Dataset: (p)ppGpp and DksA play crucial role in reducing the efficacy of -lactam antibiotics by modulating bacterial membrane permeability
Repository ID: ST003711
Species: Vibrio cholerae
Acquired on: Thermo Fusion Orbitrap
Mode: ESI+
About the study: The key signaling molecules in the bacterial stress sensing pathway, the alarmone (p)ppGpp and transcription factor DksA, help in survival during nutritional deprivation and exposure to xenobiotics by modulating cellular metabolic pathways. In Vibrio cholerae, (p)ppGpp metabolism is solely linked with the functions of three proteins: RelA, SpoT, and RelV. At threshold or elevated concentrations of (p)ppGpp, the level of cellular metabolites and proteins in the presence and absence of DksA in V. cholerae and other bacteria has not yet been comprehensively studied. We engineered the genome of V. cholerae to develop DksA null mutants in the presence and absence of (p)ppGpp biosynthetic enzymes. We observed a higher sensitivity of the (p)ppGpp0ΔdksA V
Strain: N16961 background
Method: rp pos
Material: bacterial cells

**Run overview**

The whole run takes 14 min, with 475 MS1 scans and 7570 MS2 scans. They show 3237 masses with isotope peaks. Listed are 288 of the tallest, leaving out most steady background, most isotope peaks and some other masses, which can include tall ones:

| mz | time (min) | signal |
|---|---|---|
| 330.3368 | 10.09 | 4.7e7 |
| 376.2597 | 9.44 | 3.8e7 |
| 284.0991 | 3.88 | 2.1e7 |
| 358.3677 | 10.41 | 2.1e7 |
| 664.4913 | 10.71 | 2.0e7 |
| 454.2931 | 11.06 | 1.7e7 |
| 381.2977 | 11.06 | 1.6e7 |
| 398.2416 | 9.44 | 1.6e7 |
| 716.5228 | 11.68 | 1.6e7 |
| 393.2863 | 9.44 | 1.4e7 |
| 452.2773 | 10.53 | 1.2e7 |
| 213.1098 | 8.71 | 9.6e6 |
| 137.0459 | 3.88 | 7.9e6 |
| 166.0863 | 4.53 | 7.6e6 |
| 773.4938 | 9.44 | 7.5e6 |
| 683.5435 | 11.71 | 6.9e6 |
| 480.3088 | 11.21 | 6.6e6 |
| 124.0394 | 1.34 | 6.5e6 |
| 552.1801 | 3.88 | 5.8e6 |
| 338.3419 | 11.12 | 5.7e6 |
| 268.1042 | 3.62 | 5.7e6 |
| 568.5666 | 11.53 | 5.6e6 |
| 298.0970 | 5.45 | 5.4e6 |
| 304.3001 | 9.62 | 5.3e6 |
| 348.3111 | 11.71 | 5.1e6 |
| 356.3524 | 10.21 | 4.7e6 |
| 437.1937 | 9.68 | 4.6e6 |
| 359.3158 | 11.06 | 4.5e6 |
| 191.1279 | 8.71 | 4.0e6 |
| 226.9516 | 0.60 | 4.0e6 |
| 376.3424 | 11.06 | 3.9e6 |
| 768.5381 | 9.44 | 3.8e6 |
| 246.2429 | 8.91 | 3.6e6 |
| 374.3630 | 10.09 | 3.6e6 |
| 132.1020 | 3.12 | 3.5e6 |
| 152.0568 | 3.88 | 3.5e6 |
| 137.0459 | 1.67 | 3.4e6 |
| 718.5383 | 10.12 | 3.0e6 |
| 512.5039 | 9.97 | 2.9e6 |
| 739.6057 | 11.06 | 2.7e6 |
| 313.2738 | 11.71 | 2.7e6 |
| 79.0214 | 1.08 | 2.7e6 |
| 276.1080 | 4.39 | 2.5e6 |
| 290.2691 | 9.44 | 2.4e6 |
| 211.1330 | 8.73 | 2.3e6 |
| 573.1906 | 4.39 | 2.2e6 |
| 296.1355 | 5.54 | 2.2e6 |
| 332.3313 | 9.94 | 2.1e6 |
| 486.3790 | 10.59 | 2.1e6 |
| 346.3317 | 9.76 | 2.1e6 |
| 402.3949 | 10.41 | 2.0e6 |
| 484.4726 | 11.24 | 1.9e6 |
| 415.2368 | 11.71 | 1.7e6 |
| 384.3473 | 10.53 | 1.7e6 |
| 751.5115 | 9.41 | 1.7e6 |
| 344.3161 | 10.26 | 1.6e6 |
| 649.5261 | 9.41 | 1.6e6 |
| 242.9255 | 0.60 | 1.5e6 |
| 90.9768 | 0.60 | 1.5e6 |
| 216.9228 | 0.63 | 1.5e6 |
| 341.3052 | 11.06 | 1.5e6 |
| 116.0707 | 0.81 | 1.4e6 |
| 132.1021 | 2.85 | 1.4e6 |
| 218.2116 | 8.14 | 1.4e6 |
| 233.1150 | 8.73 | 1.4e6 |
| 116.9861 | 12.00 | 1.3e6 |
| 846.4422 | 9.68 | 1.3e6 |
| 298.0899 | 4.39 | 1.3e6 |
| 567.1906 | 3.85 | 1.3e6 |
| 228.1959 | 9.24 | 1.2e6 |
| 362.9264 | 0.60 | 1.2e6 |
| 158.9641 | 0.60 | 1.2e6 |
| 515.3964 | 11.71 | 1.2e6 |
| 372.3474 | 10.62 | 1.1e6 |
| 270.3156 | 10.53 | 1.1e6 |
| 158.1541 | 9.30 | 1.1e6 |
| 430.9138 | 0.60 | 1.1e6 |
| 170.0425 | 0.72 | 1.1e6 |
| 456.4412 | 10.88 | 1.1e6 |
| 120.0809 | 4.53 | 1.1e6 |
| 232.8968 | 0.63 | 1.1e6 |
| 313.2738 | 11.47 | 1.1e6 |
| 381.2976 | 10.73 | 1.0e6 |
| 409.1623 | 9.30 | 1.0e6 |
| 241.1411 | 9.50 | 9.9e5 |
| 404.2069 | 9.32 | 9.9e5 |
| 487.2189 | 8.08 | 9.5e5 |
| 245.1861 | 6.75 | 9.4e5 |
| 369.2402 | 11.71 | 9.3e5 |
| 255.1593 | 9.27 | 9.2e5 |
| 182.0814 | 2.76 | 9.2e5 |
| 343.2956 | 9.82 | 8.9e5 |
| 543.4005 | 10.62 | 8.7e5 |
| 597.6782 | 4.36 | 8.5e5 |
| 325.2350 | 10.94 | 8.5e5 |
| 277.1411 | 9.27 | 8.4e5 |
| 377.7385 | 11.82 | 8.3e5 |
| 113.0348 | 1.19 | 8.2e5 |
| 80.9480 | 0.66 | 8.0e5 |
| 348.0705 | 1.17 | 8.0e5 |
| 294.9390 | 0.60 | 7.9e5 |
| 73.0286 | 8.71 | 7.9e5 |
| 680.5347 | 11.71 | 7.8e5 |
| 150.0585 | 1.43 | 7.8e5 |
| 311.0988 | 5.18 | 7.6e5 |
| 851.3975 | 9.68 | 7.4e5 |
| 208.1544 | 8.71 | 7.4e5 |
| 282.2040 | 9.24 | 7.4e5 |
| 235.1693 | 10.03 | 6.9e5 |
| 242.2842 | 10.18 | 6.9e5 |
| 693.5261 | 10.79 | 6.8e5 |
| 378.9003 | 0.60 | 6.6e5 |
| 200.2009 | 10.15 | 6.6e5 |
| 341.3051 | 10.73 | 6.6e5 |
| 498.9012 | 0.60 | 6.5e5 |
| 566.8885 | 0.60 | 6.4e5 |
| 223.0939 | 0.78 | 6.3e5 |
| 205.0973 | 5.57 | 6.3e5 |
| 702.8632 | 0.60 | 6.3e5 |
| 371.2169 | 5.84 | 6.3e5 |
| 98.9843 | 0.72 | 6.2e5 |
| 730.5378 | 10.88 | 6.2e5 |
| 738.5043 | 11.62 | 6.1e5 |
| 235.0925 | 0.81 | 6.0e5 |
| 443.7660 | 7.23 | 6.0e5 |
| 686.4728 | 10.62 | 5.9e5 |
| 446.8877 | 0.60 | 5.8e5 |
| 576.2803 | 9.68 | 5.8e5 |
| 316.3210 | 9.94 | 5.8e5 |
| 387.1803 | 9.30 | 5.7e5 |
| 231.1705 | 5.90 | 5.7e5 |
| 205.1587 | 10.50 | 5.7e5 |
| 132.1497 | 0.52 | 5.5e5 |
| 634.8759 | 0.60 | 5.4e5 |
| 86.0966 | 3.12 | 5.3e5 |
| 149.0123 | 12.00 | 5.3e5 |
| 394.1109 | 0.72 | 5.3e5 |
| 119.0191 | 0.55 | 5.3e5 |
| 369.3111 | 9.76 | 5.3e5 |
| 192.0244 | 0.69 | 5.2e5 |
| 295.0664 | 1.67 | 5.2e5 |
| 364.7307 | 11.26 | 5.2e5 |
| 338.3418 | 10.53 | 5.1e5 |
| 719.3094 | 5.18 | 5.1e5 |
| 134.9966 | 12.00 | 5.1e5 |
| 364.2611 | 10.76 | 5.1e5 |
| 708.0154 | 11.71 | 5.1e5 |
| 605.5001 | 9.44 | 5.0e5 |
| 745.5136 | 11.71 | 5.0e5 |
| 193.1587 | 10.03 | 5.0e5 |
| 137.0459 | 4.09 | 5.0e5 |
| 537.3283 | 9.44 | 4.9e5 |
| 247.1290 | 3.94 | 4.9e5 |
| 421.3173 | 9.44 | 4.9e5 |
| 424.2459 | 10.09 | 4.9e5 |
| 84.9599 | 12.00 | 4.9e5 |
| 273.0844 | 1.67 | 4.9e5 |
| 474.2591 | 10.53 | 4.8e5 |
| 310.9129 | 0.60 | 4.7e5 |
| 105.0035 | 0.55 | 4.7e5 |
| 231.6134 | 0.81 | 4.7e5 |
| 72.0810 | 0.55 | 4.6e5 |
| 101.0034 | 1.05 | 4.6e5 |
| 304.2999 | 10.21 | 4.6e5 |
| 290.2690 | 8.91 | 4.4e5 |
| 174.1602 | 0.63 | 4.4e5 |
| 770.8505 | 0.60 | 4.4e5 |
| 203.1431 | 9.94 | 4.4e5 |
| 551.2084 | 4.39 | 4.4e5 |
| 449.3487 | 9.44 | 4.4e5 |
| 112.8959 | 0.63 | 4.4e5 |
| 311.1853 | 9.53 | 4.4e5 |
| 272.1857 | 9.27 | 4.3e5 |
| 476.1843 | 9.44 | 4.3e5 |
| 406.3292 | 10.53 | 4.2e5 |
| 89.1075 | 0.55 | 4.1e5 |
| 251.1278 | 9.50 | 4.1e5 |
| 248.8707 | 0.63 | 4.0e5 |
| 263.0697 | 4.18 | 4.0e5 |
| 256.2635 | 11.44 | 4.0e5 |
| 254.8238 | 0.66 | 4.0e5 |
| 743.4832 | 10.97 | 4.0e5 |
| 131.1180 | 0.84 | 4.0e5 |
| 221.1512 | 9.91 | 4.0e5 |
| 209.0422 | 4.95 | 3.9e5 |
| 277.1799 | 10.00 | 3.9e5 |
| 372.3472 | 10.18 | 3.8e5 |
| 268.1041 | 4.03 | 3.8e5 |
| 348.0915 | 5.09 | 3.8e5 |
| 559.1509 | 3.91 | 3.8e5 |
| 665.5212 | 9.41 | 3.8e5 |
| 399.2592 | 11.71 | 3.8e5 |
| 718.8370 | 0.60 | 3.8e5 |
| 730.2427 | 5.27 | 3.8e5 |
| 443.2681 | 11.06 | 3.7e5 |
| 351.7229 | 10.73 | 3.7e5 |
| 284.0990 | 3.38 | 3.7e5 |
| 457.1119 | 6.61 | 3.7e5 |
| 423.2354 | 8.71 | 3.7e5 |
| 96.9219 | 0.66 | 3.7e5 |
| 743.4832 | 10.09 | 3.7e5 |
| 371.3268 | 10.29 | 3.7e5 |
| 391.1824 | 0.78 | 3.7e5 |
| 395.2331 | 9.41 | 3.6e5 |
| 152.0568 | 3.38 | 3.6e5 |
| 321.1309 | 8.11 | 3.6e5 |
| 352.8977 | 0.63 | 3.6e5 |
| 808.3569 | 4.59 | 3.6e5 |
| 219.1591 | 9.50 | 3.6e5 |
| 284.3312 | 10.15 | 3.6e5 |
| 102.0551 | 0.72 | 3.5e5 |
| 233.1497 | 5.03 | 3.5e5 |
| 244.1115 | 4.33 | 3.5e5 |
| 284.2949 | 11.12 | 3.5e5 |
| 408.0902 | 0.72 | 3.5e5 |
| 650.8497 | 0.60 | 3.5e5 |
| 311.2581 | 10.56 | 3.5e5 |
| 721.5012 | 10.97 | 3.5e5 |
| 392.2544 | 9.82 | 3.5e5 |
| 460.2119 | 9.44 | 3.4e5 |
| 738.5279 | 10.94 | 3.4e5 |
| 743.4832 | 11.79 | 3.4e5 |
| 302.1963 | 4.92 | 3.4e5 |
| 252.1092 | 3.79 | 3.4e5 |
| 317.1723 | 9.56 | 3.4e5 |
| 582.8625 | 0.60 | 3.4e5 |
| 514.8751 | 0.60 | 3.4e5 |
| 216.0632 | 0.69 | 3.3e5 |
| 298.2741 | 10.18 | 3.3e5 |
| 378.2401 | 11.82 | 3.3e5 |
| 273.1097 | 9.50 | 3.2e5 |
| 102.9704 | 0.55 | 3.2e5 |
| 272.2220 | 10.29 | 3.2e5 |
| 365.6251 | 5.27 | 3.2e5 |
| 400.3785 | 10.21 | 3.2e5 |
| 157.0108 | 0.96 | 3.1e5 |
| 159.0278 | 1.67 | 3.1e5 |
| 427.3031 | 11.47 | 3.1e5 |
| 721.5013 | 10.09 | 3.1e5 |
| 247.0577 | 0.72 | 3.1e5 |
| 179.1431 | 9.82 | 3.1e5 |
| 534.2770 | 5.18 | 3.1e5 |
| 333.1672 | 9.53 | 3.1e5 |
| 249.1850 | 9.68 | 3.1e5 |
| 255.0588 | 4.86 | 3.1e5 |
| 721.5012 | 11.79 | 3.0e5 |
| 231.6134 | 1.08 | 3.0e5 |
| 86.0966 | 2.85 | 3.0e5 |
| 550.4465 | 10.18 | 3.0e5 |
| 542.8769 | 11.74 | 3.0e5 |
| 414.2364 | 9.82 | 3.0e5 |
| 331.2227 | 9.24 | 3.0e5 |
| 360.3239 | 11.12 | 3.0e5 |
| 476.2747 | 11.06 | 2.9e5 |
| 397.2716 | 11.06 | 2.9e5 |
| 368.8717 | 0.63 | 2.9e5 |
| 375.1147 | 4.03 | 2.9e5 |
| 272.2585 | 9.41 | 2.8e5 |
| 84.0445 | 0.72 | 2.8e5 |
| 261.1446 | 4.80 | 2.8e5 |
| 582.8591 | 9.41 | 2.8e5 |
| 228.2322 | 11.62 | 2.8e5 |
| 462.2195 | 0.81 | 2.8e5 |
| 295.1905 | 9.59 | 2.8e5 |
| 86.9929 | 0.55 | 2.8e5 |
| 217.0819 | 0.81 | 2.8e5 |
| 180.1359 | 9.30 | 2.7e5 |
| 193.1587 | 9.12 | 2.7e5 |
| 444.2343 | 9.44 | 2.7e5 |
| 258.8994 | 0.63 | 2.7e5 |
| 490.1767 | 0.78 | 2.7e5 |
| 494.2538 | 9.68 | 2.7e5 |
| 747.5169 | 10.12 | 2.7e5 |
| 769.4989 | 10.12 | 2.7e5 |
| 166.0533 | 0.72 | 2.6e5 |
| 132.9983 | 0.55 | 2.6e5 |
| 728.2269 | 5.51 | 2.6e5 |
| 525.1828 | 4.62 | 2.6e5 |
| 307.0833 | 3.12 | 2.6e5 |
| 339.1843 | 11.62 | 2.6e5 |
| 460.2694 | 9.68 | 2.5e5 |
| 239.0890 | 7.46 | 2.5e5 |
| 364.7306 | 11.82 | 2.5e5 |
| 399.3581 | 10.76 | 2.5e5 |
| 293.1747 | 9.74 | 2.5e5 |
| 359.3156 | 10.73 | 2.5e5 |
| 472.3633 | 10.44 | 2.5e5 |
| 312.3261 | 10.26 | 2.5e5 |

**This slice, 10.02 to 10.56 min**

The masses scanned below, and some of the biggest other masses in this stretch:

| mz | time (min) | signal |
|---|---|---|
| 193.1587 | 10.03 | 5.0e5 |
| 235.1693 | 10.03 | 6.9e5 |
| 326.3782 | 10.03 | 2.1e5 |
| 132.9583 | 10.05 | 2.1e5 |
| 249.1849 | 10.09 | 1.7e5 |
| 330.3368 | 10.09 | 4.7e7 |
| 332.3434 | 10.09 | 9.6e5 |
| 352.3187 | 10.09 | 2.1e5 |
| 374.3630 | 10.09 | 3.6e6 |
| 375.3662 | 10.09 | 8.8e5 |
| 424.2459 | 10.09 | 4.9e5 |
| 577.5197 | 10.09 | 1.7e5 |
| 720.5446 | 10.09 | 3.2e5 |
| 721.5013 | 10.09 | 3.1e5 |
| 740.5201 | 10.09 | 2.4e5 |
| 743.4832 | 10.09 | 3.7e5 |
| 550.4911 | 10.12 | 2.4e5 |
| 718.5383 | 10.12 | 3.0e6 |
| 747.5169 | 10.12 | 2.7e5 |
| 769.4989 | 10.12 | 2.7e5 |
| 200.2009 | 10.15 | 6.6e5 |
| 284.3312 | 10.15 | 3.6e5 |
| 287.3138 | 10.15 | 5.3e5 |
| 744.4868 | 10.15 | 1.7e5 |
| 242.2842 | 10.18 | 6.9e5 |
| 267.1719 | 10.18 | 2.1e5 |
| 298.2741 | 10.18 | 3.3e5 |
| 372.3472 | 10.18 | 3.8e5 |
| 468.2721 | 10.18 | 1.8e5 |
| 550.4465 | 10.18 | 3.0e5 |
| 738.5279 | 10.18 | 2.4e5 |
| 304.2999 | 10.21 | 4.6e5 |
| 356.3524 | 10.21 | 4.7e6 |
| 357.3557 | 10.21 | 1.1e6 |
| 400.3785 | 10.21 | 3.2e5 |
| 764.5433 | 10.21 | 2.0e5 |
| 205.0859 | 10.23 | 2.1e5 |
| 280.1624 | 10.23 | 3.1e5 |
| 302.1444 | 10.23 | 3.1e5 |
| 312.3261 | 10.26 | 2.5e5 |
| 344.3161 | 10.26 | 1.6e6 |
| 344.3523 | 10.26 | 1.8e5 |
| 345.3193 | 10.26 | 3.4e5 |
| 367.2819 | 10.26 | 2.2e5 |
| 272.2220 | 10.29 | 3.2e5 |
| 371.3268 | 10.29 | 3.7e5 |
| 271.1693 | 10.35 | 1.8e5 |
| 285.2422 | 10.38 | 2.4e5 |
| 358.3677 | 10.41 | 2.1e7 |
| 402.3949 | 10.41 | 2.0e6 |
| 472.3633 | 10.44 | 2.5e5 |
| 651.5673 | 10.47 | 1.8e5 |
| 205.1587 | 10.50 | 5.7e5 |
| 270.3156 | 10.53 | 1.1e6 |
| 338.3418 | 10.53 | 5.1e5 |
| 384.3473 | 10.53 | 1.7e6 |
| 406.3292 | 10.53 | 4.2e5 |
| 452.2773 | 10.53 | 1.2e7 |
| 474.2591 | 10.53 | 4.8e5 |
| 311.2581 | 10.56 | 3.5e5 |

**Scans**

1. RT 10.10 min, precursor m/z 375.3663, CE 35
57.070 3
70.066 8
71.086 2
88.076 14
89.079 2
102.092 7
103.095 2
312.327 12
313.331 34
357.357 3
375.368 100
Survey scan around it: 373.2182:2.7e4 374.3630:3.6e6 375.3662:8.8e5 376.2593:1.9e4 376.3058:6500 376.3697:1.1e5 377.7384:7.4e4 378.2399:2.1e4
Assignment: Composition C22H48NO3+; not identified further. The selected precursor is its M+1 isotope peak.

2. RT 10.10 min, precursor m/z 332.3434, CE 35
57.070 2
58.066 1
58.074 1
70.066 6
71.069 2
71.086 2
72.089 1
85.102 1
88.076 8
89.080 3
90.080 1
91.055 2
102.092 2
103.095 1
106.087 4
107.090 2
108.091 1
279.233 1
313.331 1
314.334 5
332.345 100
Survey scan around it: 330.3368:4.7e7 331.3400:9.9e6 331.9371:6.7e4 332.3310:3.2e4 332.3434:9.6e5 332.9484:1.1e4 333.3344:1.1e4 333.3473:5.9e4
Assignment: Tentative composition C20H44NO2+. The selected precursor is its M+2 isotope peak.

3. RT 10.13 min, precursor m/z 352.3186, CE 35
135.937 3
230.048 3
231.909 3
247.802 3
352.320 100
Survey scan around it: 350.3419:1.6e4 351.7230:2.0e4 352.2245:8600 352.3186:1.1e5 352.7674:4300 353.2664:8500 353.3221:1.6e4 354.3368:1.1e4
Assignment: Tentative composition C20H43NNaO2+. Another ion of the same compound would help confirm this.

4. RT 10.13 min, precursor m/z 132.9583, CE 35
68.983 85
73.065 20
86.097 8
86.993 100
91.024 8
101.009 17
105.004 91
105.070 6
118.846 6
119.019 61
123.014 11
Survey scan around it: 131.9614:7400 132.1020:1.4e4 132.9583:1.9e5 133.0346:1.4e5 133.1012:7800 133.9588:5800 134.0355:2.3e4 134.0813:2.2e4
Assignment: No confident match or formula.

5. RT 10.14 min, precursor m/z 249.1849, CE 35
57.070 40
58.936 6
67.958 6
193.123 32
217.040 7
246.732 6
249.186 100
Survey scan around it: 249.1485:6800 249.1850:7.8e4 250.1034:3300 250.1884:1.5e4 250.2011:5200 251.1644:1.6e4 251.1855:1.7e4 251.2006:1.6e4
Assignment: Tentatively 3',5'-Bis(tert-butyl)-4'-hydroxyacetophenone, CC(=O)c1cc(C(C)(C)C)c(O)c(C(C)(C)C)c1 (C16H24O2, [M+H]+).
Ranked candidates for C16H24O2 [M+H]+: 3',5'-Bis(tert-butyl)-4'-hydroxyacetophenone, CC(=O)c1cc(C(C)(C)C)c(O)c(C(C)(C)C)c1 (0.51); 6-tert-butyl-2,2,8-trimethyl-3,4-dihydrochromen-4-ol, Cc1cc(C(C)(C)C)cc2c1OC(C)(C)CC2O (0.05); 2,4-ditert-butyl-6-methoxybenzaldehyde, COc1cc(C(C)(C)C)cc(C(C)(C)C)c1C=O (0.05); something else (0.39)
Annotated peaks: 249.186 C16H25O2+ precursor; 193.123 C12H17O2+ loss of C4H8; 57.070 C4H9+

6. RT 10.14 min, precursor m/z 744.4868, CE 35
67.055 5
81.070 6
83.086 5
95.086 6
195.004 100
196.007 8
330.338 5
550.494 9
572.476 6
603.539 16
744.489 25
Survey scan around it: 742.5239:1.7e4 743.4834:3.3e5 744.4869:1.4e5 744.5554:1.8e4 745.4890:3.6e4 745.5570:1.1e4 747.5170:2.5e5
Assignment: Tentative composition C38H73NaO10P+.

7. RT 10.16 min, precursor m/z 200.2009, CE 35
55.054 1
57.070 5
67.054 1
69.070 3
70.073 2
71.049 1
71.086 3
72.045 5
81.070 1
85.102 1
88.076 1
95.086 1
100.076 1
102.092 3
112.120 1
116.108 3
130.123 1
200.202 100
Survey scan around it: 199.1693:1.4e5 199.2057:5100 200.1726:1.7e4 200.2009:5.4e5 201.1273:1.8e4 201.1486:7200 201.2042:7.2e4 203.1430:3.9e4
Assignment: [M+H]+ of C12H25NO, probably N,N-Dimethyldecanamide, CCCCCCCCCC(=O)N(C)C. Class: Fatty Acyls.
Ranked candidates for C12H25NO [M+H]+: N,N-Dimethyldecanamide, CCCCCCCCCC(=O)N(C)C (0.77); something else (0.23)
Annotated peaks: 200.202 C12H26NO+ precursor; 130.123 C7H16NO+ loss of C5H10; 116.108 C6H14NO+ loss of C6H12; 102.092 C5H12NO+ loss of C7H14; 100.076 C5H10NO+; 95.086 C7H11+; 88.076 C4H10NO+; 85.102 C6H13+; 81.070 C6H9+; 72.045 C3H6NO+; 71.086 C5H11+; 71.049 C4H7O+; 69.070 C5H9+; 67.054 C5H7+; 57.070 C4H9+; 55.054 C4H7+

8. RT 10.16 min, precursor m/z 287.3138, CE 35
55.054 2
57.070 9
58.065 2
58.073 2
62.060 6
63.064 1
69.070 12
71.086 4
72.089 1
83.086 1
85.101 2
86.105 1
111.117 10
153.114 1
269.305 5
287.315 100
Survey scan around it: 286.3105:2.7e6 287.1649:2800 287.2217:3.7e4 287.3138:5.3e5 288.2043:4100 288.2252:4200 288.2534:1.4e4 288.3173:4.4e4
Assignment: Tentative composition C18H40NO+. The selected precursor is its M+1 isotope peak.

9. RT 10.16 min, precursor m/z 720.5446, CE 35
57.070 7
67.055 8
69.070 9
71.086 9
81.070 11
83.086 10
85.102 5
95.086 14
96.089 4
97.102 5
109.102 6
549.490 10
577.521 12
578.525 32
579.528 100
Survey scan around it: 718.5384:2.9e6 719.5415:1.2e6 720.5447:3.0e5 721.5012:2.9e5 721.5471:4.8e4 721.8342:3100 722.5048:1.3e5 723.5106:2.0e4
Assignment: Tentative composition C39H77NO8P+. The selected precursor is its M+2 isotope peak.

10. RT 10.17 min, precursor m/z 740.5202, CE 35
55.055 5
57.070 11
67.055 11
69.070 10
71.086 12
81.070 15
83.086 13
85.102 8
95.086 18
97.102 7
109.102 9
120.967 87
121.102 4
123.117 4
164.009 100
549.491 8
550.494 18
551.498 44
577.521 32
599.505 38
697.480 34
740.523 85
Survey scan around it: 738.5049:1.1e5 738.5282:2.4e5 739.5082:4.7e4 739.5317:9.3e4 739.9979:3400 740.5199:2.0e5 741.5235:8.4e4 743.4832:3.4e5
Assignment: Ion C39H76NNaO8P+, likely [M+Na]+ of C39H76NO8P; structure open. Class: Glycerophospholipids.
Annotated peaks: 740.523 C39H76NNaO8P+ precursor; 697.480 C37H71NaO8P+ loss of C2H5N; 599.505 C37H68NaO4+; 549.491 C35H65O4+; 164.009 C2H8NNaO4P+; 123.117 C9H15+; 121.102 C9H13+; 109.102 C8H13+; 97.102 C7H13+; 95.086 C7H11+; 85.102 C6H13+; 83.086 C6H11+; 81.070 C6H9+; 71.086 C5H11+; 69.070 C5H9+; 67.055 C5H7+; 57.070 C4H9+; 55.055 C4H7+

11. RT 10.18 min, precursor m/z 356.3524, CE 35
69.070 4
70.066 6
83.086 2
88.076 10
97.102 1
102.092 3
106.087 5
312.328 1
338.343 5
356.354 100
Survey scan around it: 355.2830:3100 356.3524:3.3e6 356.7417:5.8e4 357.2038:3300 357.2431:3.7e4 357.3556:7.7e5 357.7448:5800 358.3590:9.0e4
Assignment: Likely n-oleyldiethanolamine, CCCCCCCCC=CCCCCCCCCN(CCO)CCO or a close isomer (C22H45NO2, [M+H]+).
Annotated peaks: 356.354 C22H46NO2+ precursor; 338.343 C22H44NO+ loss of H2O; 312.328 C20H42NO+ loss of C2H4O; 106.087 C4H12NO2+; 102.092 C5H12NO+; 97.102 C7H13+; 88.076 C4H10NO+; 83.086 C6H11+; 70.066 C4H8N+; 69.070 C5H9+

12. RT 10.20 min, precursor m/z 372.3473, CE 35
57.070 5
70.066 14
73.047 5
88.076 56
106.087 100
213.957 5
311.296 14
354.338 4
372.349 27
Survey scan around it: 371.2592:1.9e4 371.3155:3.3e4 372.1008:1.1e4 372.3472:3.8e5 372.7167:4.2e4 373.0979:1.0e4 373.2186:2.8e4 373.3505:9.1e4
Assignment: Ion C22H46NO3+, likely [M+H]+ of C22H45NO3; structure open. Class: Fatty Acyls.
Annotated peaks: 372.349 C22H46NO3+ precursor; 354.338 C22H44NO2+ loss of H2O; 311.296 C20H39O2+ loss of C2H7NO; 106.087 C4H12NO2+; 88.076 C4H10NO+; 70.066 C4H8N+; 57.070 C4H9+

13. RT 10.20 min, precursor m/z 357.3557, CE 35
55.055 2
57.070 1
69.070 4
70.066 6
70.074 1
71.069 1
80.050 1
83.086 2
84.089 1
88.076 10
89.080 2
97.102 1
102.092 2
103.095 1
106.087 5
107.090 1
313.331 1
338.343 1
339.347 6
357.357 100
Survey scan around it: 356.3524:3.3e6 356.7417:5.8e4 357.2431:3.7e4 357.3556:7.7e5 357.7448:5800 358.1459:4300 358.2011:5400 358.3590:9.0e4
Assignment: Tentatively n-oleyldiethanolamine, CCCCCCCCC=CCCCCCCCCN(CCO)CCO or a related isomer (C22H45NO2, [M+H]+). The selected precursor is its M+1 isotope peak.

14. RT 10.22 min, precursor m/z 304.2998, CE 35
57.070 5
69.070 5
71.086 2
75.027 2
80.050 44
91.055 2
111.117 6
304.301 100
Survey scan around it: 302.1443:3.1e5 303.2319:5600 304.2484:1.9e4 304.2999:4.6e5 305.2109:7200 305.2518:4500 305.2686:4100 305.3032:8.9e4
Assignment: Likely Cetylpyridinium, CCCCCCCCCCCCCCCC[n+]1ccccc1 or a close isomer (C21H38N, [M]+). Class: Pyridines and derivatives.
Annotated peaks: 304.301 C21H38N+ precursor; 111.117 C8H15+; 91.055 C7H7+; 80.050 C5H6N+; 71.086 C5H11+; 69.070 C5H9+; 57.070 C4H9+

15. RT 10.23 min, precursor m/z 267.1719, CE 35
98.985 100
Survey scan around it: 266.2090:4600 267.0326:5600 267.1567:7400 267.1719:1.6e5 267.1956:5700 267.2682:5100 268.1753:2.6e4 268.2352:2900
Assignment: Tentatively Tributyl phosphate, CCCCOP(=O)(OCCCC)OCCCC or a related isomer (C12H27O4P, [M+H]+). Class: Organic phosphoric acids and derivatives.
Ranked candidates for C12H27O4P [M+H]+: Tributyl phosphate, CCCCOP(=O)(OCCCC)OCCCC (0.46); Triisobutyl phosphate, CC(C)COP(=O)(OCC(C)C)OCC(C)C (0.13); something else (0.41)
Annotated peaks: 98.985 H4O4P+

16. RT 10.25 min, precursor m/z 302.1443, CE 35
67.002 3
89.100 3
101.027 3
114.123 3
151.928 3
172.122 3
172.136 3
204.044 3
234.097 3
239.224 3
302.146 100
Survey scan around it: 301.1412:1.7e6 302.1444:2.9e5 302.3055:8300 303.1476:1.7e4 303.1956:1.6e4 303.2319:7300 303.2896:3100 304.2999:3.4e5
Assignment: Composition C16H22NaO4+; not identified further. The selected precursor is its M+1 isotope peak.

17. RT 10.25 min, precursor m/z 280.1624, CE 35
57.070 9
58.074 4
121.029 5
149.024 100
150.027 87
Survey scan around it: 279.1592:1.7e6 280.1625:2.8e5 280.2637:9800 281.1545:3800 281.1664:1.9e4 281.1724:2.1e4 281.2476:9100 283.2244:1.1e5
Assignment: Ion C16H23O4+, likely [M+H]+ of C16H22O4; structure open. Class: Benzene and substituted derivatives. The selected precursor is its M+1 isotope peak.

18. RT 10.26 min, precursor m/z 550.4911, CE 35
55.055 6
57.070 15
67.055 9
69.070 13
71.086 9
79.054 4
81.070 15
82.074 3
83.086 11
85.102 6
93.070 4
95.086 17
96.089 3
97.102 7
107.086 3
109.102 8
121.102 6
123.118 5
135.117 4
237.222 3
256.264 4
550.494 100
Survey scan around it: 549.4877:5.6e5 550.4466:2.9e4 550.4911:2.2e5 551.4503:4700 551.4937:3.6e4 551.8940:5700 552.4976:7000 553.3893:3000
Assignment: Tentative composition C35H65O4+.

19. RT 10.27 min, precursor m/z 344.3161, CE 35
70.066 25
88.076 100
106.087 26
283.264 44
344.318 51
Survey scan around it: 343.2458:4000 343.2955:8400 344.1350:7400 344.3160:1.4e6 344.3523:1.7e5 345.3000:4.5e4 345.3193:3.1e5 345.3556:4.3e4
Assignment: Tentatively N,N-bis(2-hydroxyethyl)hexadecanamide, CCCCCCCCCCCCCCCC(=O)N(CCO)CCO or a related isomer (C20H41NO3, [M+H]+). Class: Fatty Acyls.
Annotated peaks: 344.318 C20H42NO3+ precursor; 283.264 C18H35O2+ loss of C2H7NO; 106.087 C4H12NO2+; 88.076 C4H10NO+; 70.066 C4H8N+

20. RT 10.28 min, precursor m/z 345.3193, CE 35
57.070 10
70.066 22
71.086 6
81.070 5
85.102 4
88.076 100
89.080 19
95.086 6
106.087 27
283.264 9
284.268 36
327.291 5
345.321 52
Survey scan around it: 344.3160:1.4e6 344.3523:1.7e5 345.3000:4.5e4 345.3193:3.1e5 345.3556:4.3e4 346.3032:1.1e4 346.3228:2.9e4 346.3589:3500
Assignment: Tentatively N,N-bis(2-hydroxyethyl)hexadecanamide, CCCCCCCCCCCCCCCC(=O)N(CCO)CCO or a related isomer (C20H41NO3, [M+H]+). Class: Fatty Acyls. The selected precursor is its M+1 isotope peak.

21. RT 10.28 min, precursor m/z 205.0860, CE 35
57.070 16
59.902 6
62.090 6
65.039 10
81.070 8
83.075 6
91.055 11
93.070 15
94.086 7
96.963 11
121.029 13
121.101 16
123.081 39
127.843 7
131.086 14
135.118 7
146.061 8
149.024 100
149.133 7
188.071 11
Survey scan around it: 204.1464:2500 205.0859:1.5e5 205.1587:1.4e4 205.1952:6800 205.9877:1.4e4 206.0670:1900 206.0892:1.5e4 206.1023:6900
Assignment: Tentatively Monobutyl phthalate, CCCCOC(=O)c1ccccc1C(=O)O (C12H14O4, [M+H-H2O]+). Class: Benzene and substituted derivatives.
Ranked candidates for C12H14O4 [M+H-H2O]+: Monobutyl phthalate, CCCCOC(=O)c1ccccc1C(=O)O (0.57); Diethyl phthalate, CCOC(=O)c1ccccc1C(=O)OCC (0.04); something else (0.39)
Annotated peaks: 149.024 C8H5O3+ loss of C4H8; 131.086 C10H11+ loss of C2H2O3; 123.081 C8H11O+ loss of C4H2O2; 121.101 C9H13+ loss of C3O3; 121.029 C7H5O2+ loss of C5H8O; 93.070 C7H9+; 91.055 C7H7+; 81.070 C6H9+; 65.039 C5H5+; 57.070 C4H9+

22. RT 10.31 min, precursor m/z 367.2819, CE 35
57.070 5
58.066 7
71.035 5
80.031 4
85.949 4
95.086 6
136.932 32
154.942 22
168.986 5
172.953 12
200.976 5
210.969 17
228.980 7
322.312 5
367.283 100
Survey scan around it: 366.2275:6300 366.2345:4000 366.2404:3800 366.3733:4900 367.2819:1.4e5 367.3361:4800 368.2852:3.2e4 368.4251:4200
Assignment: By mass alone: 95.086 C7H11+, 58.066 C3H8N+, 57.070 C4H9+.

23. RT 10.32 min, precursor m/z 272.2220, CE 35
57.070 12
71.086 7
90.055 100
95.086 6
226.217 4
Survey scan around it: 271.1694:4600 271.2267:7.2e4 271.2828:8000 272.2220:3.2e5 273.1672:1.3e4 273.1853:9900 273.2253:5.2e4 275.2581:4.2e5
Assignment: Ion C15H30NO3+, likely [M+H]+ of C15H29NO3; structure open. Class: Carboxylic acids and derivatives.
Annotated peaks: 226.217 C14H28NO+ loss of CH2O2; 95.086 C7H11+; 90.055 C3H8NO2+; 71.086 C5H11+; 57.070 C4H9+

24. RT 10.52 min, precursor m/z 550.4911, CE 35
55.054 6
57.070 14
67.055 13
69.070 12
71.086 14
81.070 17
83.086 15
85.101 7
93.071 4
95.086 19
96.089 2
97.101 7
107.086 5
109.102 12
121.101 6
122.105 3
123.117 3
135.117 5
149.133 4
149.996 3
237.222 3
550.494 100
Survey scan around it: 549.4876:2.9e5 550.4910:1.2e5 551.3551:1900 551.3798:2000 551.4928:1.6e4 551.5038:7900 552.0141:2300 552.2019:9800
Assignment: Tentative composition C35H65O4+.

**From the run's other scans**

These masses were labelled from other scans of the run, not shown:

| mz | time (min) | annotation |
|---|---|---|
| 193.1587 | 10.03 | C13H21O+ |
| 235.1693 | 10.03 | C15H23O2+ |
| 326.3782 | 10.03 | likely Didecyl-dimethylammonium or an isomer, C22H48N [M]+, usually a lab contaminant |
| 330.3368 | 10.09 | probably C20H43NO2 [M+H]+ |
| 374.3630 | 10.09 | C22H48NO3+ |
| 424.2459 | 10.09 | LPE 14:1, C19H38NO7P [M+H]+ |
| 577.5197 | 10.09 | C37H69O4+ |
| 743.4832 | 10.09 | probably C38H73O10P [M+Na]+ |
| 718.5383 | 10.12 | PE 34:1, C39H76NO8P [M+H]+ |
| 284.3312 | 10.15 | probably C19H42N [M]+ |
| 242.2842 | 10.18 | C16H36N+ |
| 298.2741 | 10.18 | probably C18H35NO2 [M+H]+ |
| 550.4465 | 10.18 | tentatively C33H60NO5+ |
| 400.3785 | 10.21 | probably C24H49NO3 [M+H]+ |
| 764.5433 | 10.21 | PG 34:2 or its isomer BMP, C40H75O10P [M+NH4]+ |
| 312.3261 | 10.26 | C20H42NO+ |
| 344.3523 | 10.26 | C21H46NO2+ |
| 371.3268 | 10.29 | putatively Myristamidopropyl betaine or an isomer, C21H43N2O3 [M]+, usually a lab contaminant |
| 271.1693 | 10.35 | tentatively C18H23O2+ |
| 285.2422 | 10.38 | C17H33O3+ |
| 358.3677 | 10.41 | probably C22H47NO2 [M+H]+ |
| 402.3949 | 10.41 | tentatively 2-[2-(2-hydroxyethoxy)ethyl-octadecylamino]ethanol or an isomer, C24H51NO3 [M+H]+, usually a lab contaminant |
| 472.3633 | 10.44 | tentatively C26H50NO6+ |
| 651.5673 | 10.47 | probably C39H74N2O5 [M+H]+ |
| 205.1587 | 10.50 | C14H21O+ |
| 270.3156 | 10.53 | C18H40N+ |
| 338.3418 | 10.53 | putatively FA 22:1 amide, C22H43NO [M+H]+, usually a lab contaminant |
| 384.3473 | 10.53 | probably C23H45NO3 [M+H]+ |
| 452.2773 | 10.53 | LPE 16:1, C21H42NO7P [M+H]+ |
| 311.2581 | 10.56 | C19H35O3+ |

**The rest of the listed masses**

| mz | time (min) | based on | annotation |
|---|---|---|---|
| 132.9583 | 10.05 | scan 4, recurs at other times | unlabelled (perhaps background, or a peak's tail) |
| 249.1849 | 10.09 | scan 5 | tentatively 3',5'-Bis(tert-butyl)-4'-hydroxyacetophenone, C16H24O2 [M+H]+, usually a lab contaminant |
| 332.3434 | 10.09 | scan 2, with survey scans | probably an isotope peak of 330.3368 |
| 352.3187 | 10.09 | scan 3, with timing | probably [M+Na]+ of the molecule that gives 330.3368 (C20H43NO2) |
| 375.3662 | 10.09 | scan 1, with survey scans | probably an isotope peak of 374.3630 |
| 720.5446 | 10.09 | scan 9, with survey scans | probably an isotope peak of 718.5383 |
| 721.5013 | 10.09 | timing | probably [M+H]+ of the molecule that gives 743.4832 (C38H73O10P) |
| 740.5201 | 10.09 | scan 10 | probably C39H76NO8P [M+Na]+ |
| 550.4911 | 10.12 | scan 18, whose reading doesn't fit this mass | unlabelled |
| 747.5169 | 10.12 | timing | probably [M+H]+ of the molecule that gives 764.5433 (PG 34:2 or its isomer BMP) |
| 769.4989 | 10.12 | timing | probably [M+Na]+ of the molecule that gives 764.5433 (PG 34:2 or its isomer BMP) |
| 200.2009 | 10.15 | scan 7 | likely N,N-Dimethyldecanamide, C12H25NO [M+H]+ |
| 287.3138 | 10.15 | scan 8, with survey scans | probably an isotope peak of 286.3105 |
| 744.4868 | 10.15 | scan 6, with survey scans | probably an isotope peak of 743.4832 |
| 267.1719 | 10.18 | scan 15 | tentatively Tributyl phosphate or an isomer, C12H27O4P [M+H]+, usually a lab contaminant |
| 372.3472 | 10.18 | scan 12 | probably C22H45NO3 [M+H]+ |
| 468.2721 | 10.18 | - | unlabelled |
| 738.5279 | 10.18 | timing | probably [M+NH4]+ of the molecule that gives 743.4832 (C38H73O10P) |
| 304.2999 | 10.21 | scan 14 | likely Cetylpyridinium or an isomer, C21H38N [M]+, usually a lab contaminant |
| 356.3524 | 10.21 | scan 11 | likely n-oleyldiethanolamine or an isomer, C22H45NO2 [M+H]+, usually a lab contaminant |
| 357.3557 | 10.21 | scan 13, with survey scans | probably an isotope peak of 356.3524 |
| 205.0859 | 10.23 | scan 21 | tentatively Monobutyl phthalate, C12H14O4 [M+H-H2O]+, usually a lab contaminant |
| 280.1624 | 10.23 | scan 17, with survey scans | probably an isotope peak of 279.1592 |
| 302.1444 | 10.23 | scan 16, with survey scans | probably an isotope peak of 301.1411 |
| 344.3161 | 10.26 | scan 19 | tentatively N,N-bis(2-hydroxyethyl)hexadecanamide or an isomer, C20H41NO3 [M+H]+, usually a lab contaminant |
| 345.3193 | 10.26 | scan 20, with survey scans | probably an isotope peak of 344.3161 |
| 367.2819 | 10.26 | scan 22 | unlabelled |
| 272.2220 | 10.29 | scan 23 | probably C15H29NO3 [M+H]+ |
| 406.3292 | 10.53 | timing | probably [M+Na]+ of the molecule that gives 384.3473 (C23H45NO3) |
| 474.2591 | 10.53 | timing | probably [M+Na]+ of the molecule that gives 452.2773 (LPE 16:1) |

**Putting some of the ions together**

- At 10.09 min, 2 masses probably come from one molecule, C20H43NO2: 330.3368 [M+H]+ and 352.3187 [M+Na]+.
- At 10.09 min, 3 masses probably come from one molecule, C38H73O10P: 743.4832 [M+Na]+, 721.5013 [M+H]+ and 738.5279 [M+NH4]+.
- At 10.21 min, 3 masses probably come from one molecule, PG 34:2 or its isomer BMP (C40H75O10P): 764.5433 [M+NH4]+, 747.5169 [M+H]+ and 769.4989 [M+Na]+.
- At 10.53 min, 2 masses probably come from one molecule, LPE 16:1 (C21H42NO7P): 452.2773 [M+H]+ and 474.2591 [M+Na]+.
- At 10.53 min, 2 masses probably come from one molecule, C23H45NO3: 384.3473 [M+H]+ and 406.3292 [M+Na]+.